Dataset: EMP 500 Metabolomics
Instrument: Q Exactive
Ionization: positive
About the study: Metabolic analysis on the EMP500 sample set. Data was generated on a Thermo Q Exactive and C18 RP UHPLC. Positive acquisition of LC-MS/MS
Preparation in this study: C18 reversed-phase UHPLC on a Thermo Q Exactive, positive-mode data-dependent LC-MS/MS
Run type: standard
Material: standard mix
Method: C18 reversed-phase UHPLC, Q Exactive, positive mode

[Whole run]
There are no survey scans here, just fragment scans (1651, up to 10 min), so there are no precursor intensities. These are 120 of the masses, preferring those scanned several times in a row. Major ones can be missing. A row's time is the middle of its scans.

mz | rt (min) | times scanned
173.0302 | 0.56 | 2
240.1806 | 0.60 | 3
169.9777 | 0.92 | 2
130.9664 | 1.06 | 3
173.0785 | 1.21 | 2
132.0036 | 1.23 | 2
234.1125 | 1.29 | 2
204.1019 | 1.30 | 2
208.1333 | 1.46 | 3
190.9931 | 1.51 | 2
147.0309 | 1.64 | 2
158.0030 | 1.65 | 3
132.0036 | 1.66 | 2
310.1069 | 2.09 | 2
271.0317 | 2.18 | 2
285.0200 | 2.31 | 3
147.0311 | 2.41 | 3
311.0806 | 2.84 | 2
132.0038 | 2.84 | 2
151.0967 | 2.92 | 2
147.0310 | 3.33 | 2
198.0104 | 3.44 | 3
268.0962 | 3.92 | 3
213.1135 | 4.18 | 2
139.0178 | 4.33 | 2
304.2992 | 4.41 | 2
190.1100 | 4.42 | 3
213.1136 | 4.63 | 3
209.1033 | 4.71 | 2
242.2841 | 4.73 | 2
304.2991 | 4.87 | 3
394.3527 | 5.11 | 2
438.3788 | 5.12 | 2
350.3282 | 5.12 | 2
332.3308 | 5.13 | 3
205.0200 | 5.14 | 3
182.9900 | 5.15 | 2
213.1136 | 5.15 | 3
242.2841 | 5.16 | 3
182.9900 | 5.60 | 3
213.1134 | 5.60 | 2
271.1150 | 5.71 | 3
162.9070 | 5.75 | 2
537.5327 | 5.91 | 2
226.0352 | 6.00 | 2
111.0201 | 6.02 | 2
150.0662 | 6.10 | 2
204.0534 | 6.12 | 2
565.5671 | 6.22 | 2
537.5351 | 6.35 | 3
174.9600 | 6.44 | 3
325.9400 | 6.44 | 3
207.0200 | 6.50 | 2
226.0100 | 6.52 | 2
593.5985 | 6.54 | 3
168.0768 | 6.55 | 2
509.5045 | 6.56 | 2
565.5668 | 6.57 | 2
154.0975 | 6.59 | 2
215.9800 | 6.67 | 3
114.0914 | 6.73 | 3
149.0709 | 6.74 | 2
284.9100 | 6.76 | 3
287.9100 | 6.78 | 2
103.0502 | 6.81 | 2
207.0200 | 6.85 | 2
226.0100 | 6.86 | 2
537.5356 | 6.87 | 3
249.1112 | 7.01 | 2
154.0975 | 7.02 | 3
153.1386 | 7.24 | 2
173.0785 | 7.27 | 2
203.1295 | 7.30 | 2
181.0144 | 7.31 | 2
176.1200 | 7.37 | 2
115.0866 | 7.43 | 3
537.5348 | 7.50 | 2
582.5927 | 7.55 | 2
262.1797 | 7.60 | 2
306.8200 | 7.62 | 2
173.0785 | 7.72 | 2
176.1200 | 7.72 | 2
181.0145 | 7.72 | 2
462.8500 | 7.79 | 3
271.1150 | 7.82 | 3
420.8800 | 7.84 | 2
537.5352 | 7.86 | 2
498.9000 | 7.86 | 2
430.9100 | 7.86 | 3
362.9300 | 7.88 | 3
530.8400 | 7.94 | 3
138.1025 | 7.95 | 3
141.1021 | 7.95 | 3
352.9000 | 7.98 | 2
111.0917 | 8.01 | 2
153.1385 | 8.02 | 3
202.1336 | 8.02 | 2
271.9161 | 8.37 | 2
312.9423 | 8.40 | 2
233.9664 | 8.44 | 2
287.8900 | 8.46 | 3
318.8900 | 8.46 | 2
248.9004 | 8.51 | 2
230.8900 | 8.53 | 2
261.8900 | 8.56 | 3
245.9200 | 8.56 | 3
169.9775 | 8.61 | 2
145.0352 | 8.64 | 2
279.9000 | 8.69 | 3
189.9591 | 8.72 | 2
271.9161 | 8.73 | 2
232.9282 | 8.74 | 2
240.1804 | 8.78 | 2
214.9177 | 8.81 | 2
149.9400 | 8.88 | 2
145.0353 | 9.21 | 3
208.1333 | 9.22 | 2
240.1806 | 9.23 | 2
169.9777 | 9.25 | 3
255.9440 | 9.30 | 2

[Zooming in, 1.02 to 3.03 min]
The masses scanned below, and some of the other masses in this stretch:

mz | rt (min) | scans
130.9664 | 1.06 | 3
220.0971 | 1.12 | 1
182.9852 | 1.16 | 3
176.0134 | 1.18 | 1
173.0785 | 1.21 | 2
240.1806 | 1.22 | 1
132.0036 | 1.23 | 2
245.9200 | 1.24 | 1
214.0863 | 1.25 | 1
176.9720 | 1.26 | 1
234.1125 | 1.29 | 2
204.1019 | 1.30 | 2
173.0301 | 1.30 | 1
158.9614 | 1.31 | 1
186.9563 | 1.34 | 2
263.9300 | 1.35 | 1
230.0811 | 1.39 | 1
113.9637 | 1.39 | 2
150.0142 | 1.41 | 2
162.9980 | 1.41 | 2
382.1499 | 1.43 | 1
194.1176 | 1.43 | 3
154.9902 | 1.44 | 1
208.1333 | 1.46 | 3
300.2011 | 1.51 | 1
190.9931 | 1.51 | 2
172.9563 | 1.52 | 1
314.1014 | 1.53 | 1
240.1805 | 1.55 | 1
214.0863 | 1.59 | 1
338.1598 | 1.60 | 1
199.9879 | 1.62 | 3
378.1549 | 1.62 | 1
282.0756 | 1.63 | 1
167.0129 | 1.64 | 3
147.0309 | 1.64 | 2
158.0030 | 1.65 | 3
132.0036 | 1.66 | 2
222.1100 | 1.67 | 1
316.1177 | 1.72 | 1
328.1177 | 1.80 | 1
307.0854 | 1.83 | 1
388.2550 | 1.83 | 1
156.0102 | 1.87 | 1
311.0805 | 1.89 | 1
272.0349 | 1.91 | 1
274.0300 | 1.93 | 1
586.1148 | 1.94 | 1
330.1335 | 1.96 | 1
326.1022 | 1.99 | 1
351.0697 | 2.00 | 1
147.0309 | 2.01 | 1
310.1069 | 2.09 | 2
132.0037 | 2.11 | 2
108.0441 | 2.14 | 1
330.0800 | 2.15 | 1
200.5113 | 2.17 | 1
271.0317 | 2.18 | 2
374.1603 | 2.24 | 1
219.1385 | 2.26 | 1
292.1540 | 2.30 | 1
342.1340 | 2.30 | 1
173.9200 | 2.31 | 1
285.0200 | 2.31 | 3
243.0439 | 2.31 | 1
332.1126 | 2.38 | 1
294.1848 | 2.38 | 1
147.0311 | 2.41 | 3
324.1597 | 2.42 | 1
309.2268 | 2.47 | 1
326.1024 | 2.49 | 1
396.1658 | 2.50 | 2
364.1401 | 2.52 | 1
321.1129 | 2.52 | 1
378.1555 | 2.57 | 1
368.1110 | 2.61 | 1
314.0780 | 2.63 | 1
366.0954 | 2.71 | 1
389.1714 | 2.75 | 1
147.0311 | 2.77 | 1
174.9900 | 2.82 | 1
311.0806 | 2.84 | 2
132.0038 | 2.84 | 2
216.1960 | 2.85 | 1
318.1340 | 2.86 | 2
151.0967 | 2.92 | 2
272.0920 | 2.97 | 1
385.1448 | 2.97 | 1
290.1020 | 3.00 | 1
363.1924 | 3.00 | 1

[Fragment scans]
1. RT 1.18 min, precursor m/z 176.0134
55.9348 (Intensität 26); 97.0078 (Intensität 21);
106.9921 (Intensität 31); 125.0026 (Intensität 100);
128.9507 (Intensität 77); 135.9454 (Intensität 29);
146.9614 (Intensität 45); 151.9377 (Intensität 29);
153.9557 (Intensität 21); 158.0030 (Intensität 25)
Likely inorganic or metal-containing ion. A better scan would help confirm this.

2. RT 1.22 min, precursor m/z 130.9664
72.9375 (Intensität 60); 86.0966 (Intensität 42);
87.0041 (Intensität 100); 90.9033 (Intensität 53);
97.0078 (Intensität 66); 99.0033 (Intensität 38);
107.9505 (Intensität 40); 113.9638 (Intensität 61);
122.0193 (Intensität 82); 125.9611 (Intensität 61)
Likely iron adduct ion: FeC2H5NO2+.

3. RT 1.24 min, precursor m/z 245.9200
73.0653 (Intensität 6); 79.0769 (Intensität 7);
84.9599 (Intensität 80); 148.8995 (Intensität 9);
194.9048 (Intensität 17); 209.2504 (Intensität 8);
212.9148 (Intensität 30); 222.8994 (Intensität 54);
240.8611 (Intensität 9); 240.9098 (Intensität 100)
Likely inorganic or metal-containing ion.

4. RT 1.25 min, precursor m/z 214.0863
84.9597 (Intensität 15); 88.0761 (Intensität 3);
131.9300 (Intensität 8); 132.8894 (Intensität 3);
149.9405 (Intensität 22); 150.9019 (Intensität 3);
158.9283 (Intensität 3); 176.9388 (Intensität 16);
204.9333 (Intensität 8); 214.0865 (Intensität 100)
Likely inorganic or metal-containing ion.

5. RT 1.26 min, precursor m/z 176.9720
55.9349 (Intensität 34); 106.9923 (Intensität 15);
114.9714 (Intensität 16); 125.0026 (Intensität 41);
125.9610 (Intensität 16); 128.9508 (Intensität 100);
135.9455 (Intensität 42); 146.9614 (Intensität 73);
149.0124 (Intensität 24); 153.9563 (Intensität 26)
Likely inorganic or metal-containing ion.

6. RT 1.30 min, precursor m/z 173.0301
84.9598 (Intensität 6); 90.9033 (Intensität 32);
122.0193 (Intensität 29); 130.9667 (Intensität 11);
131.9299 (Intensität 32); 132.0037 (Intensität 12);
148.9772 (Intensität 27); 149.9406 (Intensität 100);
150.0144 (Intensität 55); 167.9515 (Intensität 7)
Likely inorganic or metal-containing ion. A better scan would help confirm this.

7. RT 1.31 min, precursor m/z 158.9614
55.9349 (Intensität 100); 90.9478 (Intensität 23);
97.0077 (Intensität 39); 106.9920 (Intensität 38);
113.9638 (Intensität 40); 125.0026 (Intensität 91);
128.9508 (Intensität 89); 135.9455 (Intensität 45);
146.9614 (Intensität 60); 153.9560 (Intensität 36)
Likely salt cluster ion.

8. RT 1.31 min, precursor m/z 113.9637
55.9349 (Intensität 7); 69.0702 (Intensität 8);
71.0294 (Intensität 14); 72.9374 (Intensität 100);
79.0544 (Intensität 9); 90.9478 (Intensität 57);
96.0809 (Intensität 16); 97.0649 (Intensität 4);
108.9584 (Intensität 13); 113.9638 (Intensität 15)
Likely iron adduct ion: FeC2H4NO+.

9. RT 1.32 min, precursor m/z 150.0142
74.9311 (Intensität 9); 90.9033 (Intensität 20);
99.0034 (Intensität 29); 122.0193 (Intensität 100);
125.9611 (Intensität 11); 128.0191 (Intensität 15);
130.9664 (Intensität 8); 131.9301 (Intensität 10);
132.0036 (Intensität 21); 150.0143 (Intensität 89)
Losses from the precursor: H2O to 132.0036, CO to 122.0193. Formula: undetermined. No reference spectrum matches.

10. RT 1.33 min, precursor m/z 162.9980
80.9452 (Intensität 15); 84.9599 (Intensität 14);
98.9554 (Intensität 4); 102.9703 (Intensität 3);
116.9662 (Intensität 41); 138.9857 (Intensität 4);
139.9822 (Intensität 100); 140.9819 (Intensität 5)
Likely inorganic or metal-containing ion.

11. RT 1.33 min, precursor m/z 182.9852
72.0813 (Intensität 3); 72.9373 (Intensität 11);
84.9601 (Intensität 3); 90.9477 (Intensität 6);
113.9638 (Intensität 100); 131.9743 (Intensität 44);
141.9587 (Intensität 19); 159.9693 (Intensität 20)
Likely inorganic or metal-containing ion.

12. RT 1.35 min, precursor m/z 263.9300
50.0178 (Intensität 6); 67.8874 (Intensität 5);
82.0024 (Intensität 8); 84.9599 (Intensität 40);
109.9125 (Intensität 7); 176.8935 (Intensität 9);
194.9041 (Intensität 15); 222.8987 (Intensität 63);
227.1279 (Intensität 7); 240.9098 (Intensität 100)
Likely inorganic or metal-containing ion.

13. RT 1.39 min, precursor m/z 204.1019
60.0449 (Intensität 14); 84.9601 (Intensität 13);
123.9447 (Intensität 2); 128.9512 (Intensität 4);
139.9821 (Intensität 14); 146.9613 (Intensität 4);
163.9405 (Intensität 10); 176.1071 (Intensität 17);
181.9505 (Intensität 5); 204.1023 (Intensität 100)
Best ion formula, uncertain: C12H14NO2+. A better scan would help confirm this.

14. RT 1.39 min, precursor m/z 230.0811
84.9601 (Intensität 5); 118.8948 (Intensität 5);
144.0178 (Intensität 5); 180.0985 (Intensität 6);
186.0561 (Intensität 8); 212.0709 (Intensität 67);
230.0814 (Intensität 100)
Likely formula C13H11NO3 ([M+H]+, ion C13H12NO3+). A better scan would help confirm this.
Fragment ions:
  230.0814: C13H12NO3+ precursor
  212.0709: C13H10NO2+
  186.0561: C11H8NO2+

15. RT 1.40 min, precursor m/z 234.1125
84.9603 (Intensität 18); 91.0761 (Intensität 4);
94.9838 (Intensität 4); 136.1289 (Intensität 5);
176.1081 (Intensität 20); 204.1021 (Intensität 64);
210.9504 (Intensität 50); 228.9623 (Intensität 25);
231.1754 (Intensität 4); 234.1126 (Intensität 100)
Best ion formula, uncertain: C13H16NO3+. A better scan would help confirm this.

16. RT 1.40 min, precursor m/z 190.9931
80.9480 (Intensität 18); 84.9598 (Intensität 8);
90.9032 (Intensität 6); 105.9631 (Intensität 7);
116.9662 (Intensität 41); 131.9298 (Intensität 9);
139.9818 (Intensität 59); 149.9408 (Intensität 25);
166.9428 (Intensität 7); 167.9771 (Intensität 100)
Likely inorganic or metal-containing ion.

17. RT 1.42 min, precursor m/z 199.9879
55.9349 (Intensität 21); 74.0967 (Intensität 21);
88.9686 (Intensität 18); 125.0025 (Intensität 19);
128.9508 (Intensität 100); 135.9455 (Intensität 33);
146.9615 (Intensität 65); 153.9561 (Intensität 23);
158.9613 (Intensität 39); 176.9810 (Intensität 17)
Likely inorganic or metal-containing ion.

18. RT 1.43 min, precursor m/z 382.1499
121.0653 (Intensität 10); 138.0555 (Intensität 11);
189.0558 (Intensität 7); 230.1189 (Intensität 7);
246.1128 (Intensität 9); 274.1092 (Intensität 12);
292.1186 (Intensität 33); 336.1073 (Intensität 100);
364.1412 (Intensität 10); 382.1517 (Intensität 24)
Likely formula C18H23NO8 ([M+H]+, ion C18H24NO8+).
Fragment ions:
  382.1517: C18H24NO8+ precursor
  364.1412: C18H22NO7+
  336.1073: C16H18NO7+
  292.1186: C15H18NO5+
  246.1128: C14H16NO3+
  138.0555: C7H8NO2+
  121.0653: C8H9O+

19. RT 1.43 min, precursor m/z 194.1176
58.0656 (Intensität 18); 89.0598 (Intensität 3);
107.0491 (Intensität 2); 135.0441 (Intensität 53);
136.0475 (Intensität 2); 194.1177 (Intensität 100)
Likely formula C11H16NO2 ([M]+, ion C11H16NO2+).
Fragment ions:
  194.1177: C11H16NO2+ precursor
  135.0441: C8H7O2+
  58.0656: C3H8N+
Candidates for C11H16NO2 [M]+, with the chance of each:
  (4-carboxyphenyl)methyl-trimethylazanium, C[N+](C)(C)Cc1ccc(C(=O)O)cc1 0.57
  (3-carboxyphenyl)methyl-trimethylazanium, C[N+](C)(C)Cc1cccc(C(=O)O)c1 0.06
  other 0.37

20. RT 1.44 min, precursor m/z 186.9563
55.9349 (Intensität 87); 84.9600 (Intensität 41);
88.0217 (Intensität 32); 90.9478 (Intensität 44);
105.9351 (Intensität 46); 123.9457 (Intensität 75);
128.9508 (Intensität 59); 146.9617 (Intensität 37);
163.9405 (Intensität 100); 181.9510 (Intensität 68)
Likely inorganic or metal-containing ion.

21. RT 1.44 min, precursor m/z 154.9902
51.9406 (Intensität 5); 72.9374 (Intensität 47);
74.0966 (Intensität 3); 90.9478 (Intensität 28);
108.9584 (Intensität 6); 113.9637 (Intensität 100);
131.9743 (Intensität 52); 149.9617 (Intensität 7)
Likely inorganic or metal-containing ion.

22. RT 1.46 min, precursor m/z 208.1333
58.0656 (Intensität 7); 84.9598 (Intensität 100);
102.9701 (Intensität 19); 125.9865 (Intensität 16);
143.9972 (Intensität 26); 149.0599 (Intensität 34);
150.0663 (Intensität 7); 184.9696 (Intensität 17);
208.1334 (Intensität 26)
Best ion formula, uncertain: C12H18NO2+. Some main peaks are unassigned, so the spectrum may be mixed.

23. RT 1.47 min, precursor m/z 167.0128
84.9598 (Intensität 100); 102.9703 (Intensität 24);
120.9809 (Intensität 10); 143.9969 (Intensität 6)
Likely inorganic or metal-containing ion.

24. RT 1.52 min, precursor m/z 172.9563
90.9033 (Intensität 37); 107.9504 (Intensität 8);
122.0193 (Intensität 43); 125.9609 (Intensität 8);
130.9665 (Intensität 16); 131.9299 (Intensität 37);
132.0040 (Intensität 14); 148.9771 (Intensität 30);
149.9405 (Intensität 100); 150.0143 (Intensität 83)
Likely inorganic or metal-containing ion. A better scan would help confirm this.

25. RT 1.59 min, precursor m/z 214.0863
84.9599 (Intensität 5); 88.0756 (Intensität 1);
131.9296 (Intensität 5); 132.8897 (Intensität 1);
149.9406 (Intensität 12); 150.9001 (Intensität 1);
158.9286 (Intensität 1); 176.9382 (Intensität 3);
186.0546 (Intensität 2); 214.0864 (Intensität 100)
Likely inorganic or metal-containing ion.

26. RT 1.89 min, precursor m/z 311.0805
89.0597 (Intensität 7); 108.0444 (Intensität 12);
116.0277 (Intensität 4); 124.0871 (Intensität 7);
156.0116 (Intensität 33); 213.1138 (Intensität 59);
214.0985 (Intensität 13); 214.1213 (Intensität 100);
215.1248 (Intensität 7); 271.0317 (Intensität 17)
Candidate ion formulas, none certain: C12H15N4O4S+, score 0.79. The first would be C12H14N4O4S as [M+H]+. If C12H15N4O4S+: assigned product ions: 214.0985 C12H12N3O+, 213.1138 C12H13N4+, 156.0116 C6H6NO2S+, 124.0871 C6H10N3+, 108.0444 C6H6NO+, 89.0597 C4H9O2+. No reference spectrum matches.

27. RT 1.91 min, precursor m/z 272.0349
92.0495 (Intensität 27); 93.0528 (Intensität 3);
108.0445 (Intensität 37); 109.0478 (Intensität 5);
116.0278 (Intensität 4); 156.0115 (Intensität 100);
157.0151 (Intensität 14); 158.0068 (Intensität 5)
Best ion formula, uncertain: C12H11NNaO3S+.
Fragment ions:
  156.0115: C6H6NO2S+
  108.0445: C6H6NO+
  92.0495: C6H6N+
Candidates for C12H11NO3S [M+Na]+, with the chance of each:
  phenyl 4-aminobenzenesulfonate, Nc1ccc(S(=O)(=O)Oc2ccccc2)cc1 0.42
  other 0.58

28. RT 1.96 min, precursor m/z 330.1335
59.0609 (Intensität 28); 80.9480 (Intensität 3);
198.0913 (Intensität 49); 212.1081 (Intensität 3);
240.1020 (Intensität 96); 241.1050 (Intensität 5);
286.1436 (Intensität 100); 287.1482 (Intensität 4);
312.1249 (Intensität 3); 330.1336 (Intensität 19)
Likely formula C18H19NO5 ([M+H]+, ion C18H20NO5+).
Fragment ions:
  330.1336: C18H20NO5+ precursor
  286.1436: C17H20NO3+
  240.1020: C15H14NO2+
  198.0913: C13H12NO+

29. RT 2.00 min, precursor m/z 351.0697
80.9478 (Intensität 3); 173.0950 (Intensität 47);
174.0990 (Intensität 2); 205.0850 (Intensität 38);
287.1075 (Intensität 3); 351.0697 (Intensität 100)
Candidate ion formulas, none certain: C10H16N4O8P+, score 0.26. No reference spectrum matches.

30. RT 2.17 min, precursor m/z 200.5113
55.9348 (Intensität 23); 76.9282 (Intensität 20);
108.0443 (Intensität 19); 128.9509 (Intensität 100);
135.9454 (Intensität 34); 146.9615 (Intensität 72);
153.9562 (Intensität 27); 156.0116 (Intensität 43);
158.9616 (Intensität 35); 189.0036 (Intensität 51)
Likely inorganic or metal-containing ion.

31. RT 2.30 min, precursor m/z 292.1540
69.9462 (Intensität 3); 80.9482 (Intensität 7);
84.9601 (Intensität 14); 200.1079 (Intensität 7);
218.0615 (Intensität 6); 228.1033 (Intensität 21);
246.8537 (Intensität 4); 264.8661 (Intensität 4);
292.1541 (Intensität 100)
Best ion formula, uncertain: C16H22NO4+. This ion alone may not settle the call.

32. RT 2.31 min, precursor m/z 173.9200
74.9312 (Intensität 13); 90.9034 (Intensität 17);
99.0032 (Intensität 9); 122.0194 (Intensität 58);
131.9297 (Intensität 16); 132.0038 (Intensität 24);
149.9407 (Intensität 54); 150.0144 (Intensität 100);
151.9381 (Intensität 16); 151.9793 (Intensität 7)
Likely inorganic or metal-containing ion.

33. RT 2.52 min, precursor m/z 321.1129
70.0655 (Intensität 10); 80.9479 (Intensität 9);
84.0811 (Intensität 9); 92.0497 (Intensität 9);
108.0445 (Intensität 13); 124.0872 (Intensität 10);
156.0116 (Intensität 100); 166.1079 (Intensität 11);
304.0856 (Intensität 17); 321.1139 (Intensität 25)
Likely formula C13H16N6O2S ([M+H]+, ion C13H17N6O2S+). Class: Benzene and substituted derivatives.
Fragment ions:
  321.1139: C13H17N6O2S+ precursor
  304.0856: C13H14N5O2S+
  166.1079: C7H12N5+
  156.0116: C6H6NO2S+
  124.0872: C6H10N3+
  108.0445: C6H6NO+
  92.0497: C6H6N+
  84.0811: C5H10N+
  70.0655: C4H8N+
Candidates for C13H16N6O2S [M+H]+, with the chance of each:
  Cc1cc(C)nc(NC(N)=NS(=O)(=O)c2ccc(N)cc2)n1 (in silico) 0.23
  other 0.77

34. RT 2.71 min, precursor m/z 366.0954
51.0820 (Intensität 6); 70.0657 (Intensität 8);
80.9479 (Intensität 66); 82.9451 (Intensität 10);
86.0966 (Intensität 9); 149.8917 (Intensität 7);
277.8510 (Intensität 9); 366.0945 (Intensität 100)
Best ion formula, uncertain: C18H17NNaO6+. This ion alone may not settle the call.

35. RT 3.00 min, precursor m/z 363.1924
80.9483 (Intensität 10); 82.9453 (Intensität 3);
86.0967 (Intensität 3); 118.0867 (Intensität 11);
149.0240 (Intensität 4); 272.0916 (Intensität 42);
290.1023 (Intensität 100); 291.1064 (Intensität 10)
By mass alone: 118.0867 C5H12NO2+. Candidate ion formulas, none certain: C19H27N2O5+, score 0.11. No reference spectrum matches.

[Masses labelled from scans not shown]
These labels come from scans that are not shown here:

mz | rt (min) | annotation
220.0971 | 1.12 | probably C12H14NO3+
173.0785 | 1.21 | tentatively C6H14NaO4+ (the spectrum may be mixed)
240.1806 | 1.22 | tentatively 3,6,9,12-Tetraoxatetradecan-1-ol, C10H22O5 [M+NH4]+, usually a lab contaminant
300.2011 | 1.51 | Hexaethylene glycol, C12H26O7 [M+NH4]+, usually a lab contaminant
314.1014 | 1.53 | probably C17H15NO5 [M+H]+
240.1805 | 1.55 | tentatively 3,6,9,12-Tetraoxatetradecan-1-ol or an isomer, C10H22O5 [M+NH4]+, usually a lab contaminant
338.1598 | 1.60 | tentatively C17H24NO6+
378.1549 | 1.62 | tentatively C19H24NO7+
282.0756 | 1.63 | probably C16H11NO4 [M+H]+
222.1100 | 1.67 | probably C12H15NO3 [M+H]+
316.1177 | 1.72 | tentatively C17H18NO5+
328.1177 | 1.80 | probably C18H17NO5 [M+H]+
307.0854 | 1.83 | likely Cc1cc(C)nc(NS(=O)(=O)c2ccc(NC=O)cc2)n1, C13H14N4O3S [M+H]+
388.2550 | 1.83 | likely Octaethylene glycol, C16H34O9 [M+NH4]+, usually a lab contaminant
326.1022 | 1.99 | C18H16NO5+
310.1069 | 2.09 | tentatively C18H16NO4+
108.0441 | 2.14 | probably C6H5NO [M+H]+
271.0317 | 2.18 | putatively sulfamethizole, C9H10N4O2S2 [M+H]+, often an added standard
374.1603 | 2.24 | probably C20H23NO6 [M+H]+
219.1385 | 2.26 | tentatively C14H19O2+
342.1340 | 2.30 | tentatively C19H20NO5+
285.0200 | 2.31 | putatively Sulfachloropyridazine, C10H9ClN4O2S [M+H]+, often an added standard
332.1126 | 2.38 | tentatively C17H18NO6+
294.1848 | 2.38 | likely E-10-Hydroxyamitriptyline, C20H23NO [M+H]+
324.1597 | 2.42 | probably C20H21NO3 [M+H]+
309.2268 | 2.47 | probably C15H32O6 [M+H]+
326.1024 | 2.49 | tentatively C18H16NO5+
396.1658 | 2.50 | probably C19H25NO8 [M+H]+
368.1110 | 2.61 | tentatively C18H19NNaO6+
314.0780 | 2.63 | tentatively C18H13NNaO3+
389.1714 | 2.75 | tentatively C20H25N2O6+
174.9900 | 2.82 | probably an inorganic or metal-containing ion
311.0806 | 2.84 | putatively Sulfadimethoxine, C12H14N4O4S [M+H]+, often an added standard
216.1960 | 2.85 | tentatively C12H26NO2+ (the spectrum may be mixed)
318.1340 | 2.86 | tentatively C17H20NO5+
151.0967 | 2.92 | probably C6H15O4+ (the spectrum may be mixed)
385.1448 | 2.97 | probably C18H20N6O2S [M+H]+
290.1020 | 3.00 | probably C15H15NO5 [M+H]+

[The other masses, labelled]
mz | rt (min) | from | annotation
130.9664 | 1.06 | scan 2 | probably an iron adduct ion
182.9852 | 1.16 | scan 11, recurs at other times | probably an inorganic or metal-containing ion (perhaps background, or a peak's tail)
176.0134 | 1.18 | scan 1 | probably an inorganic or metal-containing ion
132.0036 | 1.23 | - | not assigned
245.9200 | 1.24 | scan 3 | probably an inorganic or metal-containing ion
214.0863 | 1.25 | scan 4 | probably an inorganic or metal-containing ion
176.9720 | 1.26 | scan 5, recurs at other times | probably an inorganic or metal-containing ion (perhaps background, or a peak's tail)
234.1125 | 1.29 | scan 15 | tentatively C13H16NO3+
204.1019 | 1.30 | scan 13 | tentatively C12H14NO2+
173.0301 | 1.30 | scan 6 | probably an inorganic or metal-containing ion
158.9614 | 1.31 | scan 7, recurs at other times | probably a salt cluster ion (perhaps background, or a peak's tail)
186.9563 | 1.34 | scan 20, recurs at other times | probably an inorganic or metal-containing ion (perhaps background, or a peak's tail)
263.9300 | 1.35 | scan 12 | probably an inorganic or metal-containing ion
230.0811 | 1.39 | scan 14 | probably C13H11NO3 [M+H]+
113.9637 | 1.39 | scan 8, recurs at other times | probably an iron adduct ion (perhaps background, or a peak's tail)
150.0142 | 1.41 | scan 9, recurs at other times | not assigned (perhaps background, or a peak's tail)
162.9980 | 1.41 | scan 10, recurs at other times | probably an inorganic or metal-containing ion (perhaps background, or a peak's tail)
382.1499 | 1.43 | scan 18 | probably C18H23NO8 [M+H]+
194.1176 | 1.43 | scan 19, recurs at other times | probably C11H16NO2 [M]+ (perhaps background, or a peak's tail)
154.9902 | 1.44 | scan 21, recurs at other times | probably an inorganic or metal-containing ion (perhaps background, or a peak's tail)
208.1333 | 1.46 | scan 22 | tentatively C12H18NO2+ (the spectrum may be mixed)
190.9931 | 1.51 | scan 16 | probably an inorganic or metal-containing ion
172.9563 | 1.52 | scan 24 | probably an inorganic or metal-containing ion
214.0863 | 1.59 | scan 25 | probably an inorganic or metal-containing ion
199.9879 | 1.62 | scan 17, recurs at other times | probably an inorganic or metal-containing ion (perhaps background, or a peak's tail)
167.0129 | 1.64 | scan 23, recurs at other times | probably an inorganic or metal-containing ion (perhaps background, or a peak's tail)
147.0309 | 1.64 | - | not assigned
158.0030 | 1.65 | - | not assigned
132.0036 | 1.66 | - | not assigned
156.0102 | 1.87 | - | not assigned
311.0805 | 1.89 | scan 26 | not assigned
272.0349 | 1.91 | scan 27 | tentatively C12H11NNaO3S+
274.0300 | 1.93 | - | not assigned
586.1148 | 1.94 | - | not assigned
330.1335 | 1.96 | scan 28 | probably C18H19NO5 [M+H]+
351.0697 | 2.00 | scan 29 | not assigned
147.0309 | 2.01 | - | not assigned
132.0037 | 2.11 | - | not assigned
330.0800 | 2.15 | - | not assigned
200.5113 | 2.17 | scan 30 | probably an inorganic or metal-containing ion
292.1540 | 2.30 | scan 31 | tentatively C16H22NO4+
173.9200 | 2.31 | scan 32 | probably an inorganic or metal-containing ion
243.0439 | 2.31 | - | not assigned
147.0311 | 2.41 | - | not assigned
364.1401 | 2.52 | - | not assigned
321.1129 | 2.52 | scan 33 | probably C13H16N6O2S [M+H]+
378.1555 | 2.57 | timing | probably [M+H-H2O]+ of the molecule that gives 396.1658 (C19H25NO8)
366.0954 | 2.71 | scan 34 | tentatively C18H17NNaO6+
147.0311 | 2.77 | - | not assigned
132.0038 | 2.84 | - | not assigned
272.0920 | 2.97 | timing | probably [M+H-H2O]+ of the molecule that gives 290.1020 (C15H15NO5)
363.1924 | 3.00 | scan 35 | not assigned

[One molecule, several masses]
- At 2.50 min, 2 masses probably come from one molecule, C19H25NO8: 396.1658 [M+H]+ and 378.1555 [M+H-H2O]+.
- At 3.00 min, 2 masses probably come from one molecule, C15H15NO5: 290.1020 [M+H]+ and 272.0920 [M+H-H2O]+.